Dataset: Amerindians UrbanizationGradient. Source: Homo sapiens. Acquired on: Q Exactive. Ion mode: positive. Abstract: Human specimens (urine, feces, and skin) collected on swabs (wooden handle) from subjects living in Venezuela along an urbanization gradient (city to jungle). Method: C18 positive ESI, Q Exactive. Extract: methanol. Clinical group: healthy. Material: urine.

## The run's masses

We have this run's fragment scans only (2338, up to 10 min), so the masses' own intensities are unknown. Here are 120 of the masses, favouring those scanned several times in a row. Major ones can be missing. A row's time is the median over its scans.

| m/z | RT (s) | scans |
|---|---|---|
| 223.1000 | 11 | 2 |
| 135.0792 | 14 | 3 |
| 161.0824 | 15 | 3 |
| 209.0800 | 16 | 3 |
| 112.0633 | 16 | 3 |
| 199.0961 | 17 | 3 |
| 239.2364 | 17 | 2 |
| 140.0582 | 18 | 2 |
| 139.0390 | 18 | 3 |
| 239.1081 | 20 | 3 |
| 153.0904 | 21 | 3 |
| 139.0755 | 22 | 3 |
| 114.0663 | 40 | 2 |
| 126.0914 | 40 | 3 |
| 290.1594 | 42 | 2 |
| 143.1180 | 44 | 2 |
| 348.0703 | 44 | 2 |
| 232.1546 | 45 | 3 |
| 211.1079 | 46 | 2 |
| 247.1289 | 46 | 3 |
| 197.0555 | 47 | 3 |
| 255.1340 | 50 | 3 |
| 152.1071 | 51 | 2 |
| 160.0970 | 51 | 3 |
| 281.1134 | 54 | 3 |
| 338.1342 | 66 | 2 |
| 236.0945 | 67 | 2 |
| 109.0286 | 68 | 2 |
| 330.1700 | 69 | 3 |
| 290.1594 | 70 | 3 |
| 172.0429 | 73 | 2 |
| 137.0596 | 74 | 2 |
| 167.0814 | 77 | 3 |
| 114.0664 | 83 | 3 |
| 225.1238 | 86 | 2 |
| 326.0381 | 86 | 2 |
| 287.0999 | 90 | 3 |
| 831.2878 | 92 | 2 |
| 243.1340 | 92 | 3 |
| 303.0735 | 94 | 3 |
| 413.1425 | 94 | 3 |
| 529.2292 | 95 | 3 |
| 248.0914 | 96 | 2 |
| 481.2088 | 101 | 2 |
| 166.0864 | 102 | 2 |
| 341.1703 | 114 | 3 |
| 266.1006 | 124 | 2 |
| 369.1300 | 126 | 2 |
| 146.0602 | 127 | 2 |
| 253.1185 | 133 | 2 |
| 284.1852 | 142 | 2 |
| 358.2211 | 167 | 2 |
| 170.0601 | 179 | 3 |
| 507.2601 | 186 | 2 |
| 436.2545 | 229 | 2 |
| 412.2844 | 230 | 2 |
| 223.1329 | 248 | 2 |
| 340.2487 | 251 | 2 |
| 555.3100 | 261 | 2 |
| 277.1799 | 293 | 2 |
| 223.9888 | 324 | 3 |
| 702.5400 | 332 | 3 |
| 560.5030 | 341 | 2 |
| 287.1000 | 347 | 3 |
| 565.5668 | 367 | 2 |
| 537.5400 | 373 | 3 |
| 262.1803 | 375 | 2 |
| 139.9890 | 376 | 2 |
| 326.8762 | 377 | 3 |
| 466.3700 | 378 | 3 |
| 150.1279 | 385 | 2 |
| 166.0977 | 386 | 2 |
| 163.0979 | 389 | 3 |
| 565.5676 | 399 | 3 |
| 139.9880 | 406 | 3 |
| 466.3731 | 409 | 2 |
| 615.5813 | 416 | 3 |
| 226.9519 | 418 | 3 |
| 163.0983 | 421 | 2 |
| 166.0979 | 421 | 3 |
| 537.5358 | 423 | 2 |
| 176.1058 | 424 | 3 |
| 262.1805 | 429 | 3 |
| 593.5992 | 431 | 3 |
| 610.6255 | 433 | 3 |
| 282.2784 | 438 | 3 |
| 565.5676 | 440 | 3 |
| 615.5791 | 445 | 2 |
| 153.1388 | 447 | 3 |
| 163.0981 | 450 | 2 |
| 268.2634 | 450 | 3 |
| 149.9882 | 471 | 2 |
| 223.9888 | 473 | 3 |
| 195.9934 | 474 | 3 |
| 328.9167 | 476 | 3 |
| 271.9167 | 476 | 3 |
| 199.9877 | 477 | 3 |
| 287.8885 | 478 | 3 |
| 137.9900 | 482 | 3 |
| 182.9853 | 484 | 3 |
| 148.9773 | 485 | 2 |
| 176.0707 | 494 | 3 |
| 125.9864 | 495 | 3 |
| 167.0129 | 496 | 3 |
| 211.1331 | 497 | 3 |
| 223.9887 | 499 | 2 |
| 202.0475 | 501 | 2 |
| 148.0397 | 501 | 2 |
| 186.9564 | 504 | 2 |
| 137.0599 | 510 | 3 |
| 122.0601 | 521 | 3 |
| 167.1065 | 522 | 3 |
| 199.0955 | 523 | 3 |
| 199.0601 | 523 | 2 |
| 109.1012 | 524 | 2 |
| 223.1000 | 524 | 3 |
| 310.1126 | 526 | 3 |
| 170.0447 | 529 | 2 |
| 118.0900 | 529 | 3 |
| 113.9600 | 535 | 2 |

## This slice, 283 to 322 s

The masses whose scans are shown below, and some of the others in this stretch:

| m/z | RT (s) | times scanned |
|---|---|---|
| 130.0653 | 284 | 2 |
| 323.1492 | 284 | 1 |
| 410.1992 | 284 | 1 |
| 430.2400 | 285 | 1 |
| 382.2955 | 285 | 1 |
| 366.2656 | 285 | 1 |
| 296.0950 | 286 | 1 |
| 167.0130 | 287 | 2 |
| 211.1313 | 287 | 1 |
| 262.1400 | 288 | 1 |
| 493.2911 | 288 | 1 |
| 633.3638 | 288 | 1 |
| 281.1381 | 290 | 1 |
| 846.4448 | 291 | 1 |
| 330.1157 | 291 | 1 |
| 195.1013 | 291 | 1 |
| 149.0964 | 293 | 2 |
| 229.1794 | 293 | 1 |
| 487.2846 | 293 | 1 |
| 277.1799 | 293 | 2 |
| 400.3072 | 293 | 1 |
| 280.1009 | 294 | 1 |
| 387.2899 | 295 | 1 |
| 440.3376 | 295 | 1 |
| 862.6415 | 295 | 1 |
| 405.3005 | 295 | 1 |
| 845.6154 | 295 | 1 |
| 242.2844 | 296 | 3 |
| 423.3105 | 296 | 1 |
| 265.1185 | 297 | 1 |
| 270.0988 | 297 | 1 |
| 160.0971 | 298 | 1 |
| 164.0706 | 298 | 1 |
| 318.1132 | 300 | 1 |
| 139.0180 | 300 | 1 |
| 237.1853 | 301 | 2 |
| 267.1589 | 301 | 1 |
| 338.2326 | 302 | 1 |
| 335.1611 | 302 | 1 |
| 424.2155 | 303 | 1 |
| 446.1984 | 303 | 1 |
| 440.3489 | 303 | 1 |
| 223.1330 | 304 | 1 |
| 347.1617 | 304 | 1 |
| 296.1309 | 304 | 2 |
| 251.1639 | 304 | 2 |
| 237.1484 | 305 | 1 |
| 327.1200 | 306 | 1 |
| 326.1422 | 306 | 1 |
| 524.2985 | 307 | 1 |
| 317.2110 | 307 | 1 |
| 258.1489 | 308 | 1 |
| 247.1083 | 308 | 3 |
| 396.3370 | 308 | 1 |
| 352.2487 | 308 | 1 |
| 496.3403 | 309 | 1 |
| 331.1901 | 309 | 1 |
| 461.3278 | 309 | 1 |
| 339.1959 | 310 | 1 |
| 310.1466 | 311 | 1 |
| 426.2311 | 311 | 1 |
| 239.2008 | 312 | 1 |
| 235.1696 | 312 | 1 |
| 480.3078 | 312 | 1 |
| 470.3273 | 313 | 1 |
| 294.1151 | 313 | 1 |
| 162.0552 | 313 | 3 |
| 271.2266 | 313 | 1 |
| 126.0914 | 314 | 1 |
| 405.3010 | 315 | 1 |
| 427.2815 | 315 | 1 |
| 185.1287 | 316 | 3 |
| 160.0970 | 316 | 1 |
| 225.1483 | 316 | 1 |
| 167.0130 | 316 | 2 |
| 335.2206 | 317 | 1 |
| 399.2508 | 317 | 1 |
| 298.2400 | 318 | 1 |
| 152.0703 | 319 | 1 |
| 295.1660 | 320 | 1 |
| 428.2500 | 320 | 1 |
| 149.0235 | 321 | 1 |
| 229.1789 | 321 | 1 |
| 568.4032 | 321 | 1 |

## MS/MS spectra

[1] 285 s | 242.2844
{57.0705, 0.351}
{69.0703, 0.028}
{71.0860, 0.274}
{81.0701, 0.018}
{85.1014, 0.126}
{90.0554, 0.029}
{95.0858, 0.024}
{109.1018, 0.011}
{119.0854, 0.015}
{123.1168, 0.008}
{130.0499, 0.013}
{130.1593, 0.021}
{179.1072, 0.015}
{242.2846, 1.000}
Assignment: Composition C16H36N+; not identified further. Confidence 1.00.
Peak formulas, by exact mass:
  57.0705 C4H9+
  69.0703 C5H9+
  71.0860 C5H11+
  85.1014 C6H13+
  130.1593 C8H20N+
  242.2846 precursor

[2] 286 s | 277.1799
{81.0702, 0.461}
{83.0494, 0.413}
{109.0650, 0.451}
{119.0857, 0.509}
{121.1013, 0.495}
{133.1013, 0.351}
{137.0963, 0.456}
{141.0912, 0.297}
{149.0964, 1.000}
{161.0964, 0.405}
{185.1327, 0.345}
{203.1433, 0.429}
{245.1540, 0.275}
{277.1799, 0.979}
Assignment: Composition C17H25O3+; not identified further. Confidence 1.00.
Peak formulas, by exact mass:
  81.0702 C6H9+
  83.0494 C5H7O+
  109.0650 C7H9O+
  119.0857 C9H11+
  121.1013 C9H13+
  133.1013 C10H13+
  137.0963 C9H13O+
  141.0912 C8H13O2+
  149.0964 C10H13O+
  161.0964 C11H13O+
  185.1327 C14H17+ loss of C3H8O3
  203.1433 C14H19O+ loss of C3H6O2
  245.1540 C16H21O2+ loss of CH4O
  277.1799 precursor

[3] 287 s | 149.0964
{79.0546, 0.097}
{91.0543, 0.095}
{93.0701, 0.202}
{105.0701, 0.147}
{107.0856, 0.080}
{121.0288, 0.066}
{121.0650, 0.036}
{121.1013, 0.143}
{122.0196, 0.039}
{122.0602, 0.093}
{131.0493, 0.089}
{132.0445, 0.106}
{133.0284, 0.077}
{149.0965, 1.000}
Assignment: Composition C10H13O+; not identified further. Confidence 1.00.
Peak formulas, by exact mass:
  79.0546 C6H7+ loss of C4H6O
  91.0543 C7H7+ loss of C3H6O
  93.0701 C7H9+ loss of C3H4O
  105.0701 C8H9+ loss of C2H4O
  107.0856 C8H11+ loss of C2H2O
  121.0650 C8H9O+ loss of C2H4
  121.1013 C9H13+ loss of CO
  149.0965 precursor

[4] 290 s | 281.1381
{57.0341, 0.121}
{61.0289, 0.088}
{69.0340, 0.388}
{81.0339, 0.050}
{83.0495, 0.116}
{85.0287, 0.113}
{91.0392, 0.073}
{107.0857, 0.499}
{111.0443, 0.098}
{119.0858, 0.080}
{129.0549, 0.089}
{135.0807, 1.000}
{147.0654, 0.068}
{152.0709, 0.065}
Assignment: Composition C15H21O5+; not identified further. Confidence 1.00.
Peak formulas, by exact mass:
  57.0341 C3H5O+
  61.0289 C2H5O2+
  69.0340 C4H5O+
  81.0339 C5H5O+
  83.0495 C5H7O+
  85.0287 C4H5O2+
  91.0392 C3H7O3+
  107.0857 C8H11+
  111.0443 C6H7O2+
  119.0858 C9H11+
  129.0549 C6H9O3+
  135.0807 C9H11O+
  147.0654 C6H11O4+
Candidates for C15H22O6 [M+H-H2O]+, with the chance of each:
  Cc1ccc(C2OC(CO)C(O)C(C(O)CO)O2)cc1C 27%
  Cc1ccc(C2OCC(O)C(C(O)C(O)CO)O2)cc1C 9%
  Cc1ccc(C2OCC(O)C(C(O)C(O)CO)O2)c(C)c1 7%
  none of these 57%

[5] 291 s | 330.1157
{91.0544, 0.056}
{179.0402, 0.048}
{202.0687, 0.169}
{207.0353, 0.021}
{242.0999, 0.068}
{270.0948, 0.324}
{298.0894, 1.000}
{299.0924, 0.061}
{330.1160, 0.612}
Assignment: Ion C18H20NO3S+, likely [M+H]+ of C18H19NO3S; structure open. Confidence 0.97.
Peak formulas, by exact mass:
  91.0544 C7H7+
  202.0687 C12H12NS+
  242.0999 C15H16NS+ loss of C3H4O3
  270.0948 C16H16NOS+ loss of C2H4O2
  298.0894 C17H16NO2S+ loss of CH4O
  330.1160 precursor

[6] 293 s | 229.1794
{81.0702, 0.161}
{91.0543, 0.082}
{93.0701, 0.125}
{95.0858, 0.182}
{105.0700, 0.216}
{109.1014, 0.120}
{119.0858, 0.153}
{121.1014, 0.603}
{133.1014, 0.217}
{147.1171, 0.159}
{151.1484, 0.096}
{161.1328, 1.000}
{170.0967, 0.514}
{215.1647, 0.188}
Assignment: Ion C13H25O3+, likely [M+H]+ of C13H24O3; structure open. Confidence 0.95.
Peak formulas, by exact mass:
  81.0702 C6H9+
  91.0543 C7H7+
  93.0701 C7H9+
  95.0858 C7H11+
  105.0700 C8H9+
  109.1014 C8H13+
  119.0858 C9H11+
  121.1014 C9H13+
  133.1014 C10H13+
  147.1171 C11H15+
  151.1484 C11H19+ loss of C2H6O3
  161.1328 C12H17+
  215.1647 C12H23O3+ loss of CH2
Candidates for C13H24O3 [M+H]+, with the chance of each:
  methyl 11-oxododecanoate, COC(=O)CCCCCCCCCC(C)=O 34%
  none of these 66%

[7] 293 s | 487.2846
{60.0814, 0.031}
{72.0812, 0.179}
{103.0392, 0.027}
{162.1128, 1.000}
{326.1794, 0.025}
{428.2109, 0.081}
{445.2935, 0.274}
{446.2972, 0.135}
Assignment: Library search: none. Formula candidates: C24H43N2O6S+ 0.09. Fragments with one fitting formula: 72.0812 C4H10N+.

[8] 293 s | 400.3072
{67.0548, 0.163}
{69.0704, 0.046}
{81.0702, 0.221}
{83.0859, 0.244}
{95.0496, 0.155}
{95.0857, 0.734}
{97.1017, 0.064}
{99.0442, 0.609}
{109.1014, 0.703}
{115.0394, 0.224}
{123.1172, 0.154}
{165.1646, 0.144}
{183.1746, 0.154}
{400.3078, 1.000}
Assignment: Composition C22H42NO5+; not identified further. Confidence 0.94.
Peak formulas, by exact mass:
  67.0548 C5H7+
  69.0704 C5H9+
  81.0702 C6H9+
  83.0859 C6H11+
  95.0496 C6H7O+
  95.0857 C7H11+
  97.1017 C7H13+
  99.0442 C5H7O2+
  109.1014 C8H13+
  115.0394 C5H7O3+
  123.1172 C9H15+
  165.1646 C12H21+
  183.1746 C12H23O+
  400.3078 precursor

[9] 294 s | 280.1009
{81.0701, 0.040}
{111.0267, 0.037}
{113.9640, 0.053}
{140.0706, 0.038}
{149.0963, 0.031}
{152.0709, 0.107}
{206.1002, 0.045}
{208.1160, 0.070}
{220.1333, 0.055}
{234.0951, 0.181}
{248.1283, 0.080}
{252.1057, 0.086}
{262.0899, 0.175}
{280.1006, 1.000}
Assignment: Best ion formula, uncertain: C14H18NO3S+. Confidence 0.63.
Peak formulas, by exact mass:
  81.0701 C6H9+
  111.0267 C6H7S+
  113.9640 C3NO2S+
  140.0706 C7H10NO2+
  149.0963 C10H13O+
  152.0709 C8H10NO2+
  206.1002 C12H16NS+ loss of C2H2O3
  208.1160 C12H18NS+ loss of C2O3
  220.1333 C13H18NO2+ loss of COS
  234.0951 C13H16NOS+ loss of CH2O2
  248.1283 C14H18NO3+ loss of S
  252.1057 C13H18NO2S+ loss of CO
  262.0899 C14H16NO2S+ loss of H2O
  280.1006 precursor

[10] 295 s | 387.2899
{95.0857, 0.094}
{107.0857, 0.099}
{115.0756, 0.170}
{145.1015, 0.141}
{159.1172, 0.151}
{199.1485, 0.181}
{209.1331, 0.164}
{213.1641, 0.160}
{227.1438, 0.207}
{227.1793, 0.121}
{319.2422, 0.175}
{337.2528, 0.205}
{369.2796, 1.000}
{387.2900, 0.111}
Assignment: Composition C25H39O3+; not identified further. May be an in-source fragment. Confidence 1.00.
Peak formulas, by exact mass:
  95.0857 C7H11+
  107.0857 C8H11+
  115.0756 C6H11O2+
  145.1015 C11H13+
  159.1172 C12H15+
  199.1485 C15H19+
  209.1331 C16H17+
  213.1641 C16H21+
  227.1438 C16H19O+
  227.1793 C17H23+
  319.2422 C24H31+
  337.2528 C24H33O+
  369.2796 C25H37O2+ loss of H2O
  387.2900 precursor

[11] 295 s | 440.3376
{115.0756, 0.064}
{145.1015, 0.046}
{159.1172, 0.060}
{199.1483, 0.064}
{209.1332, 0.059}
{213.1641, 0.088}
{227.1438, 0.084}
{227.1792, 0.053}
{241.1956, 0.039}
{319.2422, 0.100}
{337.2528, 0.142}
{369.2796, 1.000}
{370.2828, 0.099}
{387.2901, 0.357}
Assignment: Formula C25H42O5, ion [M+NH4]+. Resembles Cholic Acid, Methyl Ester (COC(=O)CCC(C)C1CCC2C3C(O)CC4CC(O)CCC4(C)C3CC(O)C12C) but not peak for peak; possibly an isomer.
Peak formulas, by exact mass:
  115.0756 C6H11O2+
  159.1172 C12H15+
  199.1483 C15H19+
  209.1332 C16H17+
  213.1641 C16H21+
  241.1956 C18H25+
  337.2528 C24H33O+
  369.2796 C25H37O2+
  387.2901 C25H39O3+ loss of 2 H2O + NH3

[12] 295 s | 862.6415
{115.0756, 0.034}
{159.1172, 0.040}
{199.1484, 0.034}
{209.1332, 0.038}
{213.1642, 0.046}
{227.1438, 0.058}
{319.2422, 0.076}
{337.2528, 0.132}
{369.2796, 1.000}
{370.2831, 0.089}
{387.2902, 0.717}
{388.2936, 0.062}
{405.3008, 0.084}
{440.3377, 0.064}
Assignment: Appears at about the same time as scan 11, and the two masses fit one molecule, C25H42O5, as [M+NH4]+ there and [2M+NH4]+ here. So this ion is probably C50H88NO10+.
Peak formulas, by exact mass:
  159.1172 C12H15+
  213.1642 C16H21+
  227.1438 C16H19O+
  319.2422 C24H31+
  337.2528 C24H33O+
  369.2796 C25H37O2+
  387.2902 C25H39O3+
  405.3008 C25H41O4+
  440.3377 C25H46NO5+

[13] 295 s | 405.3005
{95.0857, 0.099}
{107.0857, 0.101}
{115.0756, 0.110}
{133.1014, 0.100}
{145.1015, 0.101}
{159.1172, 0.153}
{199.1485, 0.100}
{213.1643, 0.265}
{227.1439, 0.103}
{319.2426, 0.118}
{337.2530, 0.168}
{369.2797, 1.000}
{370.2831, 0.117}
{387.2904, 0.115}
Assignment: Elutes with scan 11, and together they fit one molecule, C25H42O5, as [M+NH4]+ there and [M+H-H2O]+ here. The ion is then C25H41O4+.
Peak formulas, by exact mass:
  95.0857 C7H11+
  107.0857 C8H11+
  115.0756 C6H11O2+
  133.1014 C10H13+
  145.1015 C11H13+
  159.1172 C12H15+
  199.1485 C15H19+
  213.1643 C16H21+
  319.2426 C24H31+
  337.2530 C24H33O+
  369.2797 C25H37O2+ loss of 2 H2O
  387.2904 C25H39O3+ loss of H2O
Candidates for C25H40O4 [M+H]+, with the chance of each:
  COC(=O)CCC(C)C1CCC2C3C(=O)CC4CC(O)CCC4(C)C3CCC12C 24%
  COC(=O)CCC(C)C1CCC2C3CC(=O)C4CC(O)CCC4(C)C3CCC12C 8%
  none of these 68%

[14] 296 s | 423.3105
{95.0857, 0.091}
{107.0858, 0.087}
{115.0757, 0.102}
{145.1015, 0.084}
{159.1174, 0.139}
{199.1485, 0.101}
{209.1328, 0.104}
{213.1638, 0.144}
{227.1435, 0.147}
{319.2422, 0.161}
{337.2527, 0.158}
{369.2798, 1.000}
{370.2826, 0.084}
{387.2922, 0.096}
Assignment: Appears at about the same time as scan 11, and together they fit one molecule, C25H42O5, as [M+NH4]+ there and [M+H]+ here. Level 2: Cholic Acid, Methyl Ester | C25H42O5 | [M+H]+ | COC(=O)CCC(C)C1CCC2C3C(O)CC4CC(O)CCC4(C)C3CC(O)C12C.
Peak formulas, by exact mass:
  95.0857 C7H11+
  107.0858 C8H11+
  115.0757 C6H11O2+ (*C(C)CCC(=O)OC)
  145.1015 C11H13+
  159.1174 C12H15+
  199.1485 C15H19+
  209.1328 C16H17+
  213.1638 C16H21+
  227.1435 C16H19O+
  319.2422 C24H31+
  337.2527 C24H33O+
  369.2798 C25H37O2+ loss of 3 H2O
  387.2922 C25H39O3+ loss of 2 H2O

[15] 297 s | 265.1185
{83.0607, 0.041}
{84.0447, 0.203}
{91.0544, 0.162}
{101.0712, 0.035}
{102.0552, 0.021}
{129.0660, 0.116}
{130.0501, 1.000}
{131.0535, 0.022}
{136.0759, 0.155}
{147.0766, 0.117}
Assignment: [M+H]+, C13H16N2O4, NC(=O)CCC(NC(=O)Cc1ccccc1)C(=O)O, Phenylacetylglutamine [level 2].
Peak formulas, by exact mass:
  83.0607 C4H7N2+
  84.0447 C4H6NO+
  91.0544 C7H7+ benzyl/tropylium
  101.0712 C4H9N2O+
  102.0552 C4H8NO2+
  129.0660 C5H9N2O2+
  130.0501 C5H8NO3+ (*C(CCC(N)=O)C(=O)O)
  136.0759 C8H10NO+ (*NC(=O)Cc1ccccc1)
  147.0766 C5H11N2O3+ (*NC(CCC(N)=O)C(=O)O)

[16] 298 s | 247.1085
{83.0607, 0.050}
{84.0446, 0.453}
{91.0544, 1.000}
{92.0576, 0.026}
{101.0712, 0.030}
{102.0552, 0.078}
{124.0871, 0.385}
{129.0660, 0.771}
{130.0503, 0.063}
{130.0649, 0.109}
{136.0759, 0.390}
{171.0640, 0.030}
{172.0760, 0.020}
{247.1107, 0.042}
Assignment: Antineoplaston A10, C13H14N2O3, [M+H]+, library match (level 2). SMILES O=C1CCC(NC(=O)Cc2ccccc2)C(=O)N1.
Peak formulas, by exact mass:
  83.0607 C4H7N2+
  84.0446 C4H6NO+
  91.0544 C7H7+ benzyl/tropylium
  101.0712 C4H9N2O+
  129.0660 C5H9N2O2+ (*NC1CCC(=O)NC1=O)
  136.0759 C8H10NO+ (*NC(=O)Cc1ccccc1)
  247.1107 precursor

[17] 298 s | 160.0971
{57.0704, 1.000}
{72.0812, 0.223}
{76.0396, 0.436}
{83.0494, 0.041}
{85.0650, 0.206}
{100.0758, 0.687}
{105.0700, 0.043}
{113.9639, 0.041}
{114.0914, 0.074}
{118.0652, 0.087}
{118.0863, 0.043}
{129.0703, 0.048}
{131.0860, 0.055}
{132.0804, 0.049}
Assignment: Ion C7H14NO3+, likely [M+H]+ of C7H13NO3; structure open. Confidence 0.96.
Peak formulas, by exact mass:
  57.0704 C4H9+
  72.0812 C4H10N+ loss of C3H4O3
  76.0396 C2H6NO2+ loss of C5H8O
  83.0494 C5H7O+ loss of C2H7NO2
  85.0650 C5H9O+ loss of C2H5NO2
  100.0758 C5H10NO+ loss of C2H4O2
  114.0914 C6H12NO+ loss of CH2O2
  118.0863 C5H12NO2+ loss of C2H2O
Candidates for C7H13NO3 [M+H]+, with the chance of each:
  Gly-C5:0, CCCCC(=O)NCC(=O)O 10%
  Isovalerylglycine, CC(C)CC(=O)NCC(=O)O 8%
  none of these 82%

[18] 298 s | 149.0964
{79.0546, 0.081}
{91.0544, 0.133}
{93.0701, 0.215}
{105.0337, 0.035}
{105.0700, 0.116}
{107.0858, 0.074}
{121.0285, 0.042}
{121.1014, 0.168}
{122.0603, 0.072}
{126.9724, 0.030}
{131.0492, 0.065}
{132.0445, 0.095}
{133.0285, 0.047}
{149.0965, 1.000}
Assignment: Composition C10H13O+; not identified further. Confidence 1.00.
Peak formulas, by exact mass:
  79.0546 C6H7+ loss of C4H6O
  91.0544 C7H7+ loss of C3H6O
  93.0701 C7H9+ loss of C3H4O
  105.0337 C7H5O+ loss of C3H8
  105.0700 C8H9+ loss of C2H4O
  107.0858 C8H11+ loss of C2H2O
  121.1014 C9H13+ loss of CO
  149.0965 precursor

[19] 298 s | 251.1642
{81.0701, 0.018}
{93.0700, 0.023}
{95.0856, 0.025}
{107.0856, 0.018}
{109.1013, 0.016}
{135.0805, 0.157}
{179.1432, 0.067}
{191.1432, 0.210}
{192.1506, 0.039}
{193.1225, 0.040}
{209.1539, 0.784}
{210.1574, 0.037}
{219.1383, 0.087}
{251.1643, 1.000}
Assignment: Composition C15H23O3+; not identified further. Confidence 0.99.
Peak formulas, by exact mass:
  135.0805 C9H11O+
  179.1432 C12H19O+ loss of C3H4O2
  191.1432 C13H19O+ loss of C2H4O2
  193.1225 C12H17O2+ loss of C3H6O
  209.1539 C13H21O2+ loss of C2H2O
  219.1383 C14H19O2+ loss of CH4O
  251.1643 precursor

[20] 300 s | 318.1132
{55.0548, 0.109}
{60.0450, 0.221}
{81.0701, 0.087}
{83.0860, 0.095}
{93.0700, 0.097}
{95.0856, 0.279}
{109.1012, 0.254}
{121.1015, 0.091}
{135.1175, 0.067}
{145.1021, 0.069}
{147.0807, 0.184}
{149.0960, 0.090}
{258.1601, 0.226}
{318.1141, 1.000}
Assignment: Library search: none. Formula: undetermined. Fragments with one fitting formula: 145.1021 C11H13+, 135.1175 C10H15+, 121.1015 C9H13+, 109.1012 C8H13+, 95.0856 C7H11+, 93.0700 C7H9+, 83.0860 C6H11+, 81.0701 C6H9+, 60.0450 C2H6NO+, 55.0548 C4H7+.

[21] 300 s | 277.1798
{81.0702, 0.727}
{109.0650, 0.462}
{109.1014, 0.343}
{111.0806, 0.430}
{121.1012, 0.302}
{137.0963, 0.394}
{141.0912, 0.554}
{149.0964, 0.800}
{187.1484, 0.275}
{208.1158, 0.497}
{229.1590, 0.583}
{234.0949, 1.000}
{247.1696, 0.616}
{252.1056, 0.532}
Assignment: Ion C17H25O3+, likely [M+H]+ of C17H24O3; structure open. Confidence 0.78.
Peak formulas, by exact mass:
  81.0702 C6H9+
  109.0650 C7H9O+
  109.1014 C8H13+
  111.0806 C7H11O+
  121.1012 C9H13+
  137.0963 C9H13O+
  141.0912 C8H13O2+
  149.0964 C10H13O+
  187.1484 C14H19+ loss of C3H6O3
  229.1590 C16H21O+ loss of CH4O2
  247.1696 C16H23O2+ loss of CH2O

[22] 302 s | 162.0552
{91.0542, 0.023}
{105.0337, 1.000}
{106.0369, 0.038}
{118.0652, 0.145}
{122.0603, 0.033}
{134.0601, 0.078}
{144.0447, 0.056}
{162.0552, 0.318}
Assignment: Composition C9H8NO2+; not identified further. Confidence 0.99.
Peak formulas, by exact mass:
  105.0337 C7H5O+ loss of C2H3NO
  118.0652 C8H8N+ loss of CO2
  134.0601 C8H8NO+ loss of CO
  144.0447 C9H6NO+ loss of H2O
  162.0552 precursor

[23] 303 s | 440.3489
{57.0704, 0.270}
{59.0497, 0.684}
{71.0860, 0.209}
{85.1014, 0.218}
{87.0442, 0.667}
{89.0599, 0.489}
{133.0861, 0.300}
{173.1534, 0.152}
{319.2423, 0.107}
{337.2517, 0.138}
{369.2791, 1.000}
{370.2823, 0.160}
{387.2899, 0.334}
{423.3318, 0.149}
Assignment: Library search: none. Formula: undetermined. Fragments with one fitting formula: 89.0599 C4H9O2+, 87.0442 C4H7O2+, 85.1014 C6H13+, 71.0860 C5H11+, 59.0497 C3H7O+, 57.0704 C4H9+.

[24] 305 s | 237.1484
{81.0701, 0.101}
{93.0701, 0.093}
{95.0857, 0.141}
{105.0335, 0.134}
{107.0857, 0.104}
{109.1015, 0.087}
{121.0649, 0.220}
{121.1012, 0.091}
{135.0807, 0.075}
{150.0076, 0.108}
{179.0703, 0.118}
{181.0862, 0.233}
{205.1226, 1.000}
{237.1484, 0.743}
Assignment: Composition C14H21O3+; not identified further. Confidence 0.99.
Peak formulas, by exact mass:
  81.0701 C6H9+
  93.0701 C7H9+
  95.0857 C7H11+
  105.0335 C7H5O+
  107.0857 C8H11+
  109.1015 C8H13+
  121.0649 C8H9O+
  121.1012 C9H13+
  135.0807 C9H11O+
  179.0703 C10H11O3+ loss of C4H10
  181.0862 C10H13O3+ loss of C4H8
  205.1226 C13H17O2+ loss of CH4O
  237.1484 precursor

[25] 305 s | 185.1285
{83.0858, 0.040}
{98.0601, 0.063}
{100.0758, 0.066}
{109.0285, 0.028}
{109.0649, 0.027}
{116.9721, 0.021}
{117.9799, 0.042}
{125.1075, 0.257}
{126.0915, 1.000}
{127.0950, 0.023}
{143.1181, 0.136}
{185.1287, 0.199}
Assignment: Ion C9H17N2O2+, likely [M+H]+ of C9H16N2O2; structure open. Confidence 0.87.
Peak formulas, by exact mass:
  83.0858 C6H11+
  98.0601 C5H8NO+ loss of C4H9NO
  100.0758 C5H10NO+ loss of C4H7NO
  125.1075 C7H13N2+ loss of C2H4O2
  126.0915 C7H12NO+ loss of C2H5NO
  143.1181 C7H15N2O+ loss of C2H2O
  185.1287 precursor
Candidates for C9H16N2O2 [M+H]+, with the chance of each:
  N-[3-(2-oxopyrrolidin-1-yl)propyl]acetamide, CC(=O)NCCCN1CCCC1=O 43%
  none of these 57%

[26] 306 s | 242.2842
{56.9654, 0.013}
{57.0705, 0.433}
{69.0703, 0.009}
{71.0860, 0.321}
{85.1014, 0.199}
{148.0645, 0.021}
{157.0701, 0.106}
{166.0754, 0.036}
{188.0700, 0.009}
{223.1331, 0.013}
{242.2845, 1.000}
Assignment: Composition C16H36N+; not identified further. Confidence 1.00. Likely class: Organonitrogen compounds.
Peak formulas, by exact mass:
  57.0705 C4H9+
  71.0860 C5H11+
  85.1014 C6H13+
  242.2845 precursor

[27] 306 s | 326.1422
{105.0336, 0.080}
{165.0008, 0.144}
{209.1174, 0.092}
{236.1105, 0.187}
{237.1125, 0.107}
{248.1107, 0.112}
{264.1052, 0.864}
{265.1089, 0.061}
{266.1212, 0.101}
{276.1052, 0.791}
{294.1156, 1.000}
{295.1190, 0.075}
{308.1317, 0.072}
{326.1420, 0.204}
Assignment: Best ion formula, uncertain: C16H24NO4S+. Confidence 0.59.
Peak formulas, by exact mass:
  105.0336 C7H5O+
  165.0008 C8H5O2S+
  209.1174 C12H17O3+
  236.1105 C13H18NOS+ loss of C3H6O3
  237.1125 C13H17O4+ loss of C3H7NS
  248.1107 C14H18NOS+ loss of C2H6O3
  264.1052 C14H18NO2S+ loss of C2H6O2
  266.1212 C14H20NO2S+ loss of C2H4O2
  276.1052 C15H18NO2S+
  294.1156 C15H20NO3S+ loss of CH4O
  308.1317 C16H22NO3S+ loss of H2O
  326.1420 precursor

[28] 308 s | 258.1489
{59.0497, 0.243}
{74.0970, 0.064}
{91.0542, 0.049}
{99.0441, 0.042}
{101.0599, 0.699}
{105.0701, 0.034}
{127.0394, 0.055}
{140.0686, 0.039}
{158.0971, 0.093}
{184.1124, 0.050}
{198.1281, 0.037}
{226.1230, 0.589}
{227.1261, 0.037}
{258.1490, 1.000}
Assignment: Ion C16H20NO2+, likely [M+H]+ of C16H19NO2; structure open. Confidence 0.83.
Peak formulas, by exact mass:
  59.0497 C3H7O+
  74.0970 C4H12N+
  91.0542 C7H7+
  99.0441 C5H7O2+
  101.0599 C5H9O2+
  105.0701 C8H9+
  158.0971 C11H12N+
  184.1124 C13H14N+ loss of C3H6O2
  198.1281 C14H16N+ loss of C2H4O2
  226.1230 C15H16NO+ loss of CH4O
  258.1490 precursor

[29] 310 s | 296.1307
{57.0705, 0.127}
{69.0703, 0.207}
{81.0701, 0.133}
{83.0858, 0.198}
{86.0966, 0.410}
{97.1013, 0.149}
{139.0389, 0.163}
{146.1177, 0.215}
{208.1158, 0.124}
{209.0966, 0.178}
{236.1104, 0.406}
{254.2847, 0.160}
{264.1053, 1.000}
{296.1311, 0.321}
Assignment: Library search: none. Formula candidates: C15H22NO3S+ 0.40. Precursor loses CH4O to 264.1053, C2H4O2 to 236.1104. Fragments with one fitting formula: 97.1013 C7H13+, 86.0966 C5H12N+, 83.0858 C6H11+, 81.0701 C6H9+, 69.0703 C5H9+, 57.0705 C4H9+.

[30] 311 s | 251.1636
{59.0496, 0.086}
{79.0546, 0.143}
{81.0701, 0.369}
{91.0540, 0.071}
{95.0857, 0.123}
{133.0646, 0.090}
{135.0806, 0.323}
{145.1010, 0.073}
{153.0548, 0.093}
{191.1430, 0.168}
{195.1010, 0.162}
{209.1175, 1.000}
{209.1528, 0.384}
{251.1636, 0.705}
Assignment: Composition C15H23O3+; not identified further. Confidence 1.00.
Peak formulas, by exact mass:
  59.0496 C3H7O+
  79.0546 C6H7+
  81.0701 C6H9+
  91.0540 C7H7+
  95.0857 C7H11+
  133.0646 C9H9O+
  135.0806 C9H11O+
  145.1010 C11H13+
  153.0548 C8H9O3+ loss of C7H14
  191.1430 C13H19O+ loss of C2H4O2
  195.1010 C11H15O3+ loss of C4H8
  209.1175 C12H17O3+ loss of C3H6
  209.1528 C13H21O2+ loss of C2H2O
  251.1636 precursor

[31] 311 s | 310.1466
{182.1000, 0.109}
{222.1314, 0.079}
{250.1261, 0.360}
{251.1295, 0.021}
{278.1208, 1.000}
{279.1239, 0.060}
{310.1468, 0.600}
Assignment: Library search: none. Formula candidates: C16H24NO3S+ 0.60. The first would be C16H23NO3S as [M+H]+. If C16H24NO3S+: assigned ions: 278.1208 C15H20NO2S+, 250.1261 C14H20NOS+, 222.1314 C13H20NS+, 182.1000 C10H16NS+. Precursor loses CH4O to 278.1208, C2H4O2 to 250.1261.

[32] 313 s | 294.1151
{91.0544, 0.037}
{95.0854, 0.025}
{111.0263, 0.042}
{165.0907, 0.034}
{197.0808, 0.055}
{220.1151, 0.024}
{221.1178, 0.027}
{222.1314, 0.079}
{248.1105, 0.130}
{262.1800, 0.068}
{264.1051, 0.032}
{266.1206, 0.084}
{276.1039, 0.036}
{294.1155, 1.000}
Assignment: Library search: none. Formula candidates: C15H20NO3S+ 0.34. Precursor loses H2O to 276.1039, CO to 266.1206, CH2O to 264.1051, CH2O2 to 248.1105. Fragments with one fitting formula: 95.0854 C7H11+, 91.0544 C7H7+.

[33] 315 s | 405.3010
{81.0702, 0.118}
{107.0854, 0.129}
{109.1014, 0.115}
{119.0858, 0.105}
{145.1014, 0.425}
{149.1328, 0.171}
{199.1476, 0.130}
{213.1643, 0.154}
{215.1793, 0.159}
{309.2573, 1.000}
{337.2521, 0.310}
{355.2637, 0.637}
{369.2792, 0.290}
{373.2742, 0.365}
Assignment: methyl (3alpha)-3-hydroxy-12-oxocholan-24-oate, C25H40O4, [M+H]+, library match (level 2). SMILES COC(=O)CCC(C)C1CCC2C3CCC4CC(O)CCC4(C)C3CC(=O)C12C.
Peak formulas, by exact mass:
  81.0702 C6H9+
  107.0854 C8H11+
  109.1014 C8H13+
  119.0858 C9H11+
  145.1014 C11H13+
  149.1328 C11H17+
  199.1476 C15H19+
  213.1643 C16H21+
  215.1793 C16H23+
  309.2573 C23H33+
  337.2521 C24H33O+
  355.2637 C24H35O2+
  369.2792 C25H37O2+ loss of 2 H2O
  373.2742 C24H37O3+ loss of CH4O

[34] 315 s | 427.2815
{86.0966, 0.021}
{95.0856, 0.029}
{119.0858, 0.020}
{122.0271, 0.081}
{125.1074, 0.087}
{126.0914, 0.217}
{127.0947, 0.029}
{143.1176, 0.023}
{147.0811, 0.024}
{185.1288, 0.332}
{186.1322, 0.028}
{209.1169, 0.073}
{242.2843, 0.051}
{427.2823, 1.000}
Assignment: Appears at about the same time as scan 33, and the two masses fit one molecule, C25H40O4, as [M+H]+ there and [M+Na]+ here. That would make the ion C25H40NaO4+.

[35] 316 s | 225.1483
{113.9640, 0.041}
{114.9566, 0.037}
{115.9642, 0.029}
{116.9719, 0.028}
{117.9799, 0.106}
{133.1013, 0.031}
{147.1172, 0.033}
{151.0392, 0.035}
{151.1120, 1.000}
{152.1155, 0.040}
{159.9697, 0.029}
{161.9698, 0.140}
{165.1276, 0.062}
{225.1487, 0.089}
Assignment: Tentatively Methyl jasmonate, CCC=CCC1C(=O)CCC1CC(=O)OC or a related isomer (C13H20O3, [M+H]+). Confidence 0.59.
Peak formulas, by exact mass:
  151.1120 C10H15O+ loss of C3H6O2
  165.1276 C11H17O+ loss of C2H4O2
  225.1487 precursor
Candidates for C13H20O3 [M+H]+, with the chance of each:
  Methyl jasmonate, CCC=CCC1C(=O)CCC1CC(=O)OC 48%
  none of these 52%

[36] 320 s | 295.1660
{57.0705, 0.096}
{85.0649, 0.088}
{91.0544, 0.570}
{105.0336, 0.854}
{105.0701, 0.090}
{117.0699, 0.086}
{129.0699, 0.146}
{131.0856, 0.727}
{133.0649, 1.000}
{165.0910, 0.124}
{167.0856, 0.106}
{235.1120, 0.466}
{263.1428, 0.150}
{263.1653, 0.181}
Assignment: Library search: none. Formula candidates: C15H23N2O4+ 0.16. Fragments with one fitting formula: 131.0856 C10H11+, 129.0699 C10H9+, 117.0699 C9H9+, 105.0701 C8H9+, 91.0544 C7H7+, 57.0705 C4H9+.

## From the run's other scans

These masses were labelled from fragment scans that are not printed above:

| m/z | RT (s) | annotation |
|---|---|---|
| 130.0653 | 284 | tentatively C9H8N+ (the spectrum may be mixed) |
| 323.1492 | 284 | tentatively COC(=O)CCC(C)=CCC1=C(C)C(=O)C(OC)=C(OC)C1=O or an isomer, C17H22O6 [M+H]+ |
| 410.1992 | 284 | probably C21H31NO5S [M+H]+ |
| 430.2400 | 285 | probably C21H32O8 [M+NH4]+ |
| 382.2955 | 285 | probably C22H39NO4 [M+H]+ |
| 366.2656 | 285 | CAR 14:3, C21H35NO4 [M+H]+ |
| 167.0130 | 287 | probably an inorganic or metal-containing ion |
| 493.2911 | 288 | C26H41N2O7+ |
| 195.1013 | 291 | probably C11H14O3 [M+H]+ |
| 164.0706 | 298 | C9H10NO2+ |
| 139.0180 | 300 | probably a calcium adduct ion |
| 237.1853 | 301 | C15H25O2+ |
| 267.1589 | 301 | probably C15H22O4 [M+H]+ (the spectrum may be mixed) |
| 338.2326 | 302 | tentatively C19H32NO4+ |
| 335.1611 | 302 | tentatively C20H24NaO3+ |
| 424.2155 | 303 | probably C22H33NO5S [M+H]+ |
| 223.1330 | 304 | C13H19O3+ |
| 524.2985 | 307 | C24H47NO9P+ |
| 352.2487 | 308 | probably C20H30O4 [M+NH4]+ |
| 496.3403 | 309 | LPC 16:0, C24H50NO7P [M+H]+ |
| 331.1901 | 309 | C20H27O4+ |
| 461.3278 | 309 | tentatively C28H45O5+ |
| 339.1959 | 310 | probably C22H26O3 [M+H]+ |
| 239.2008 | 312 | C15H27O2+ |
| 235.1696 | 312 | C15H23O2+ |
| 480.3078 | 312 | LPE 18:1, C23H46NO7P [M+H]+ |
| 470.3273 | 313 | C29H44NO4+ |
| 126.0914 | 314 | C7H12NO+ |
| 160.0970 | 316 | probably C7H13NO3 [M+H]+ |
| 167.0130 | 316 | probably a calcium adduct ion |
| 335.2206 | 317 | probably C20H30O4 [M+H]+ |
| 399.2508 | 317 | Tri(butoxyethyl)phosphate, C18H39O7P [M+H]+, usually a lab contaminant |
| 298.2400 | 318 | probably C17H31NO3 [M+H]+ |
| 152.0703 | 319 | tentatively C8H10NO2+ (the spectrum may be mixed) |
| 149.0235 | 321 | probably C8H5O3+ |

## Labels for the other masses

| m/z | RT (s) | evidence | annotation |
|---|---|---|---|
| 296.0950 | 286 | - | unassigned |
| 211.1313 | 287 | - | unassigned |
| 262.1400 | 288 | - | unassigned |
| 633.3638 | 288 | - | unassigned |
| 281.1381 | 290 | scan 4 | C15H21O5+ |
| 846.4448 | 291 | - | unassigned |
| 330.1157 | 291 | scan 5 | probably C18H19NO3S [M+H]+ |
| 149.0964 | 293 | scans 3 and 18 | C10H13O+ |
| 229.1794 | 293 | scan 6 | probably C13H24O3 [M+H]+ |
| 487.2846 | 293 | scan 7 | unassigned |
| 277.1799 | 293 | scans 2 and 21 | probably C17H24O3 [M+H]+ |
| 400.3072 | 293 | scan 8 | C22H42NO5+ |
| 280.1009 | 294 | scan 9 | tentatively C14H18NO3S+ |
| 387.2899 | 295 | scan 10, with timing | probably [M+H-2H2O]+ of the molecule that gives 423.3105 (putatively Cholic Acid, Methyl Ester) |
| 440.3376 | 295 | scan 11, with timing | probably [M+NH4]+ of the molecule that gives 423.3105 (putatively Cholic Acid, Methyl Ester) |
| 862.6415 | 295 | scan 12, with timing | probably [2M+NH4]+ of the molecule that gives 423.3105 (putatively Cholic Acid, Methyl Ester) |
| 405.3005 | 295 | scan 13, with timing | probably [M+H-H2O]+ of the molecule that gives 423.3105 (putatively Cholic Acid, Methyl Ester) |
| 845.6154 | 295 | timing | probably [2M+H]+ of the molecule that gives 423.3105 (putatively Cholic Acid, Methyl Ester) |
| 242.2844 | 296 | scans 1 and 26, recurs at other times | C16H36N+ (perhaps background, or a peak's tail) |
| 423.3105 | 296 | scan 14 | putatively Cholic Acid, Methyl Ester, C25H42O5 [M+H]+ |
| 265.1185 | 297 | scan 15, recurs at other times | putatively Phenylacetylglutamine, C13H16N2O4 [M+H]+ (perhaps background, or a peak's tail) |
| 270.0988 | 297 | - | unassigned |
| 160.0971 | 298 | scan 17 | probably C7H13NO3 [M+H]+ |
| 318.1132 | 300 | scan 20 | unassigned |
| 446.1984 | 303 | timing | probably [M+Na]+ of the molecule that gives 424.2155 (C22H33NO5S) |
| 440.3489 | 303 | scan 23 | unassigned |
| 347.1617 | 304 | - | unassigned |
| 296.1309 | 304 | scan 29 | unassigned |
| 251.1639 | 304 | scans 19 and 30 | C15H23O3+ |
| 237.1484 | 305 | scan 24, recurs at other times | C14H21O3+ (perhaps background, or a peak's tail) |
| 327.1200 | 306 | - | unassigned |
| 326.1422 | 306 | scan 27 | tentatively C16H24NO4S+ |
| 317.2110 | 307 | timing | probably [M+H-H2O]+ of the molecule that gives 352.2487 (C20H30O4) |
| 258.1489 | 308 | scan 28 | probably C16H19NO2 [M+H]+ |
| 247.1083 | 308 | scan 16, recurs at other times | putatively Antineoplaston A10, C13H14N2O3 [M+H]+ (perhaps background, or a peak's tail) |
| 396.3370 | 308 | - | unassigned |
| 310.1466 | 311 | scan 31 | unassigned |
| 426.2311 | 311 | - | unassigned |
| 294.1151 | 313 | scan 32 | unassigned |
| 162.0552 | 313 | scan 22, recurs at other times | C9H8NO2+ (perhaps background, or a peak's tail) |
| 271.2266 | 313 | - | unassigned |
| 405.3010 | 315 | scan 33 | putatively methyl (3alpha)-3-hydroxy-12-oxocholan-24-oate, C25H40O4 [M+H]+ |
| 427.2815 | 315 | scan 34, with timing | probably [M+Na]+ of the molecule that gives 405.3010 (C25H40O4) |
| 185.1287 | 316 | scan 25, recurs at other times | probably C9H16N2O2 [M+H]+ (perhaps background, or a peak's tail) |
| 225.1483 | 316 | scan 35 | tentatively Methyl jasmonate or an isomer, C13H20O3 [M+H]+ |
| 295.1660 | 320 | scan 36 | unassigned |
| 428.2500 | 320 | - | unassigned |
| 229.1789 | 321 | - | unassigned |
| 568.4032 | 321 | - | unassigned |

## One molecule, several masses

- At 296 s, 6 masses probably come from one molecule, putatively Cholic Acid, Methyl Ester (C25H42O5): 423.3105 [M+H]+, 440.3376 [M+NH4]+, 405.3005 [M+H-H2O]+, 387.2899 [M+H-2H2O]+, 845.6154 [2M+H]+ and 862.6415 [2M+NH4]+.
- At 303 s, 2 masses probably come from one molecule, C22H33NO5S: 424.2155 [M+H]+ and 446.1984 [M+Na]+.
- At 308 s, 2 masses probably come from one molecule, C20H30O4: 352.2487 [M+NH4]+ and 317.2110 [M+H-H2O]+.
- At 315 s, 2 masses probably come from one molecule, putatively methyl (3alpha)-3-hydroxy-12-oxocholan-24-oate (C25H40O4): 405.3010 [M+H]+ and 427.2815 [M+Na]+.